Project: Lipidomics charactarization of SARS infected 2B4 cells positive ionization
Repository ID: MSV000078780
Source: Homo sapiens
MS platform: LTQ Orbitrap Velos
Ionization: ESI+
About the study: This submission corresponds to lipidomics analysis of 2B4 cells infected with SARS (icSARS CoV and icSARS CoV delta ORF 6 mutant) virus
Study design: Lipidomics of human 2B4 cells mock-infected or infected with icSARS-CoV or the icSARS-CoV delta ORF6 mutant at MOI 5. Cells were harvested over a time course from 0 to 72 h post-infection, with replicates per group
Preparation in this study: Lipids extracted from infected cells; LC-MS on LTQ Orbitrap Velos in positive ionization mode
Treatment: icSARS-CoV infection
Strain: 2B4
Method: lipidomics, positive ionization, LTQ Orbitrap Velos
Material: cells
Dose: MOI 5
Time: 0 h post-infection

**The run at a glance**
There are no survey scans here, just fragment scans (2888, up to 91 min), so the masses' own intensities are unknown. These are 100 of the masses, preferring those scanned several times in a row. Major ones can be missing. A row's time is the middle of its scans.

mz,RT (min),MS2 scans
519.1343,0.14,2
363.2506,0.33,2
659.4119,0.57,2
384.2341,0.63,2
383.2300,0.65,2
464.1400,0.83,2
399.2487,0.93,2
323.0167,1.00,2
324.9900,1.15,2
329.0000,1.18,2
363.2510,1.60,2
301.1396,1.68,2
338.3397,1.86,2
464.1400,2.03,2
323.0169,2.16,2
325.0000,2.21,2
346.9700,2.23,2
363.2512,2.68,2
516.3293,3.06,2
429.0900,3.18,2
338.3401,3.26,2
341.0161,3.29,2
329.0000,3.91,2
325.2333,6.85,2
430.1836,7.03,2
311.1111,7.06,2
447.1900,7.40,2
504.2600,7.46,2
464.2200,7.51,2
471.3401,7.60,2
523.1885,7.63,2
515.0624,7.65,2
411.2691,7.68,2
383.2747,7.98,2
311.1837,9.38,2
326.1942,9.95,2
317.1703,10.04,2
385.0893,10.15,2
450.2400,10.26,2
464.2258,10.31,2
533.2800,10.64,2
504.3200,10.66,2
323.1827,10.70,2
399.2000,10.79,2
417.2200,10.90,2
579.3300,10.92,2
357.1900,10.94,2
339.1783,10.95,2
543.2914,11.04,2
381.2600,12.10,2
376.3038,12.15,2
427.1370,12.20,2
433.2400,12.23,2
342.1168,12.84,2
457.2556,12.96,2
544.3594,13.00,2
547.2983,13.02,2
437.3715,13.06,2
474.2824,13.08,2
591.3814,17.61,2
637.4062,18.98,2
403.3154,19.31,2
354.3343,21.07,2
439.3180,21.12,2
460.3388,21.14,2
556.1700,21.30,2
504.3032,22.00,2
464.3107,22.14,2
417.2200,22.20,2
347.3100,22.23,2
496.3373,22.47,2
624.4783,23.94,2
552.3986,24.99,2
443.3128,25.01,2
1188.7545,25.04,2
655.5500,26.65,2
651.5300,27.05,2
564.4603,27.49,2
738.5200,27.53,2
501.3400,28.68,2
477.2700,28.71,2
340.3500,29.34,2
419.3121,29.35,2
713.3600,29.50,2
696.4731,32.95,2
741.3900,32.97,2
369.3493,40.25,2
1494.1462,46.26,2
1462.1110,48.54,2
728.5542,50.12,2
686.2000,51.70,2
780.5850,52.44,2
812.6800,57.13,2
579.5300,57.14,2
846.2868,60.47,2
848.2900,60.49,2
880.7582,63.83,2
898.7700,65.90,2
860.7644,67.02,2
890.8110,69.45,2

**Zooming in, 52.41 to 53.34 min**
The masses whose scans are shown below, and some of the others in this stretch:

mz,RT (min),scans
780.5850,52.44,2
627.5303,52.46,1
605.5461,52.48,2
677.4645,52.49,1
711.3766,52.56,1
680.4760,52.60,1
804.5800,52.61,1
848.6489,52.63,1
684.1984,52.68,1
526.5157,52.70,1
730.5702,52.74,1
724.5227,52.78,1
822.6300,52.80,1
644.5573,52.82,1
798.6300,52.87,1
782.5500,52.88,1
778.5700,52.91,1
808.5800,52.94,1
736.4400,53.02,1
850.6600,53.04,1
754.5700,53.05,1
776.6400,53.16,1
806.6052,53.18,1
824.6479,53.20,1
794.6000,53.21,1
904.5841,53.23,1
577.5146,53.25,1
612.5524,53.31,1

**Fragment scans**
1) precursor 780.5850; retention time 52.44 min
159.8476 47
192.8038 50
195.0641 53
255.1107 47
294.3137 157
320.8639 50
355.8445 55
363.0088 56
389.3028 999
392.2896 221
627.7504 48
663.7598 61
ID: Ion formula C45H83NO7P+; adduct and structure open. Estimated probability 1.00. Class: Glycerophospholipids.
Annotated peaks:
392.2896 C20H43NO4P+
389.3028 C25H41O3+
294.3137 C20H40N+
195.0641 C10H11O4+

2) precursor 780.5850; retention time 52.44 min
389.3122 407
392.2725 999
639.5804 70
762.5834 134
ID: Ion formula C45H83NO7P+; adduct and structure open. This scan alone may not settle the call.

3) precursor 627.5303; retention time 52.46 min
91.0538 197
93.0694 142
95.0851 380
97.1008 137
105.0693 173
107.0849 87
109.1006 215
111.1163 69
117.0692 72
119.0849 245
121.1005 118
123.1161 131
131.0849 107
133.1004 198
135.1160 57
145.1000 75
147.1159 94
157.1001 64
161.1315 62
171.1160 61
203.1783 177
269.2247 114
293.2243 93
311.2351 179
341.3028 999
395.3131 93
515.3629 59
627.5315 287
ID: C41H71O4+; most likely C41H72O5 as [M+H-H2O]+. No structure assigned. Estimated probability 0.95. Class: Glycerolipids.
Annotated peaks:
627.5315 C41H71O4+ (precursor)
395.3131 C24H43O4+
341.3028 C21H41O3+
311.2351 C22H31O+
293.2243 C22H29+
269.2247 C20H29+
203.1783 C15H23+
171.1160 C13H15+
161.1315 C12H17+
157.1001 C12H13+
147.1159 C11H15+
145.1000 C11H13+
135.1160 C10H15+
133.1004 C10H13+
131.0849 C10H11+
123.1161 C9H15+
121.1005 C9H13+
119.0849 C9H11+
117.0692 C9H9+
111.1163 C8H15+
109.1006 C8H13+
107.0849 C8H11+
105.0693 C8H9+
97.1008 C7H13+
95.0851 C7H11+
93.0694 C7H9+
91.0538 C7H7+

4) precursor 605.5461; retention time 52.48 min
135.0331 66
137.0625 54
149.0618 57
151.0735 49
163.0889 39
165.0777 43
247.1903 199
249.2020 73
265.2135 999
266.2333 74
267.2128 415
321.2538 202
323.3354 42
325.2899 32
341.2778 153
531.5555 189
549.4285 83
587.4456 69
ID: Ion formula C39H73O4+; adduct and structure open. This scan alone may not settle the call.

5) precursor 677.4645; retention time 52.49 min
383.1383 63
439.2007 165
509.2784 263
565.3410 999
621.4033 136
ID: Ion formula probably C43H66O4P+. Estimated probability 0.52.
Annotated peaks:
621.4033 C39H58O4P+ loss of C4H8
565.3410 C35H50O4P+ loss of C8H16
509.2784 C31H42O4P+ loss of C12H24
439.2007 C26H32O4P+
383.1383 C22H24O4P+

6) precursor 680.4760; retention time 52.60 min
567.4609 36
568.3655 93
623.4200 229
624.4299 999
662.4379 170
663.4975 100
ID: Candidate ion formulas, none certain: C42H67NO4P+, score 0.39.

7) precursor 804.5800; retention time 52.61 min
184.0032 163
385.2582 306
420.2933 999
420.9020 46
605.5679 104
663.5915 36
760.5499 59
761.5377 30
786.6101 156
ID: Ion formula probably C45H84NNaO7P+. This ion alone may not settle the call.

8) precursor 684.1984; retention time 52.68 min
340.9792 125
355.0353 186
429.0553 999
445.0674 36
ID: Likely siloxane background ion. This scan alone may not settle the call. Estimated probability 0.93.

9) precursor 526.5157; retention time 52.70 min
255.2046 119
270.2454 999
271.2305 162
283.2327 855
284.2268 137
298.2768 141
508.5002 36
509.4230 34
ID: Ion formula C33H68NO3+; adduct and structure open. This scan alone may not settle the call.

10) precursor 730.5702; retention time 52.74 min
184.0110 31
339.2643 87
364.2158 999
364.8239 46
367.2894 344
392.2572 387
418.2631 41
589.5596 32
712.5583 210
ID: Ion formula C41H81NO7P+; adduct and structure open. Estimated probability 0.97.
Structure candidates for C41H80NO7P [M+H]+, most likely first:
CCCCCCCCC=CCCCCCCCOC(=O)C(COP(=O)(O)CCN)CC(=O)OCCCCCCCCCCCCCCCCC, p=0.08
something else, p=0.92
Annotated peaks:
712.5583 C41H79NO6P+ loss of H2O
339.2643 C17H40O4P+

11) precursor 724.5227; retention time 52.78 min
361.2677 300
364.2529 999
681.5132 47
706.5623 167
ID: Ion formula C41H75NO7P+; adduct and structure open. This scan alone may not settle the call.

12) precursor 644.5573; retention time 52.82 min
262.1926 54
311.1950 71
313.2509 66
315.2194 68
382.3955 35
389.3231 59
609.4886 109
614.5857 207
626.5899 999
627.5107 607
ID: Ion formula probably C41H74NO4+. This scan alone may not settle the call. Some main peaks are unassigned, so the spectrum may be mixed.

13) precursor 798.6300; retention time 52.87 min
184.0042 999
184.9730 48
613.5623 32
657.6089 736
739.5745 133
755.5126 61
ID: Ion formula probably C46H89NO7P+. This scan alone may not settle the call.

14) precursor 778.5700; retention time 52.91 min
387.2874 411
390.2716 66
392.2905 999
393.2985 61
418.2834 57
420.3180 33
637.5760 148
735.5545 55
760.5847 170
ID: Ion formula C45H81NO7P+; adduct and structure open. Estimated probability 0.92. Class: Glycerophospholipids. This scan alone may not settle the call.
Annotated peaks:
637.5760 C43H75NO2+•
393.2985 C24H41O4+
392.2905 C20H43NO4P+
387.2874 C25H39O3+

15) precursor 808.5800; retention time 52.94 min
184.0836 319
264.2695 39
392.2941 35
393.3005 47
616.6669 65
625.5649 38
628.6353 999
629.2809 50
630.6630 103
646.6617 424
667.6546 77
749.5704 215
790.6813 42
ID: A weak lead: PC 38:5, C46H82NO8P, [M+H]+. Estimated probability 0.62.
Annotated peaks:
749.5704 C44H80NO6P+•
628.6353 C43H82NO+ loss of C3HO7P

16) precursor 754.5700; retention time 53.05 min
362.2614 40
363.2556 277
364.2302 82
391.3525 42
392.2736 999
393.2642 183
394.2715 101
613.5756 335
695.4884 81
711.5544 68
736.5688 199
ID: Ion formula probably C43H81NO7P+.

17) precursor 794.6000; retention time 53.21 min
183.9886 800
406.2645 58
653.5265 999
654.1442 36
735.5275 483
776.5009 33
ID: Ion formula probably C46H85NO7P+. This scan alone may not settle the call.

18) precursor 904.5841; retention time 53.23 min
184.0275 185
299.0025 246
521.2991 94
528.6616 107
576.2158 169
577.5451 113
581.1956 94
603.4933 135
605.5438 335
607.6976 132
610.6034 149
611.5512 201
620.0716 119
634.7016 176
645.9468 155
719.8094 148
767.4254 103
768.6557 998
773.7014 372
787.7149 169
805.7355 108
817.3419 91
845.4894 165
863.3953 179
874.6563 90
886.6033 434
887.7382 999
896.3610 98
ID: Ion formula probably C47H87NO13P+. This scan alone may not settle the call. Some main peaks are unassigned, so the spectrum may be mixed.

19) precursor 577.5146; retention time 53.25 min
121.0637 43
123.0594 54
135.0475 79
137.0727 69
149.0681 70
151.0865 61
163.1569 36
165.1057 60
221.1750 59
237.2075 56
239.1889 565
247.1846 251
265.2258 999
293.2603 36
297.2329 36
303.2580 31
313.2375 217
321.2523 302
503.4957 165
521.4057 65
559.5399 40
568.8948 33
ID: Ion formula probably C37H69O4+. This scan alone may not settle the call.

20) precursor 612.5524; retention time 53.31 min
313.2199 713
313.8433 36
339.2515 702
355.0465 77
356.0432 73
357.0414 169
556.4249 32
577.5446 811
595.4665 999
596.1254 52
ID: Ion formula probably C37H74NO5+. This scan alone may not settle the call. Some main peaks are unassigned, so the spectrum may be mixed.

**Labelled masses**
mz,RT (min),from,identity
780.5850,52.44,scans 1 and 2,C45H83NO7P+
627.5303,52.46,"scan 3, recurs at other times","probably C41H72O5 [M+H-H2O]+ (perhaps background, or a peak's tail)"
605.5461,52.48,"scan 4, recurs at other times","probably C39H73O4+ (perhaps background, or a peak's tail)"
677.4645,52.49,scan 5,tentatively C43H66O4P+
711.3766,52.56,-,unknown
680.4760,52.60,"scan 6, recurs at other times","unknown (perhaps background, or a peak's tail)"
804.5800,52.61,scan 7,tentatively C45H84NNaO7P+
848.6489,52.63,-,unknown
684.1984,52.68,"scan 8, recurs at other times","probably a siloxane background ion (perhaps background, or a peak's tail)"
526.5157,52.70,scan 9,probably C33H68NO3+
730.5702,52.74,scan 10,C41H81NO7P+
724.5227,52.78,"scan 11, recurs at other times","probably C41H75NO7P+ (perhaps background, or a peak's tail)"
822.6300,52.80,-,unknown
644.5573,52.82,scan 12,tentatively C41H74NO4+ (the spectrum may be mixed)
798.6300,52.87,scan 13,tentatively C46H89NO7P+
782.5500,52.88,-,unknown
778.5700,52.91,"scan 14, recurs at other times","probably C45H81NO7P+ (perhaps background, or a peak's tail)"
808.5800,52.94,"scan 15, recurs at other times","tentatively PC 38:5, C46H82NO8P [M+H]+ (perhaps background, or a peak's tail)"
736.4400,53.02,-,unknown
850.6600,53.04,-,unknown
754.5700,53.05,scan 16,tentatively C43H81NO7P+
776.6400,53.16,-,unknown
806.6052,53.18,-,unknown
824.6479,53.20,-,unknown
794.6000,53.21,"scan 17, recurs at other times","tentatively C46H85NO7P+ (perhaps background, or a peak's tail)"
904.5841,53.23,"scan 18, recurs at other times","tentatively C47H87NO13P+ (the spectrum may be mixed) (perhaps background, or a peak's tail)"
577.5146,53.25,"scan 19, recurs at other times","tentatively C37H69O4+ (perhaps background, or a peak's tail)"
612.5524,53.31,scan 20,tentatively C37H74NO5+ (the spectrum may be mixed)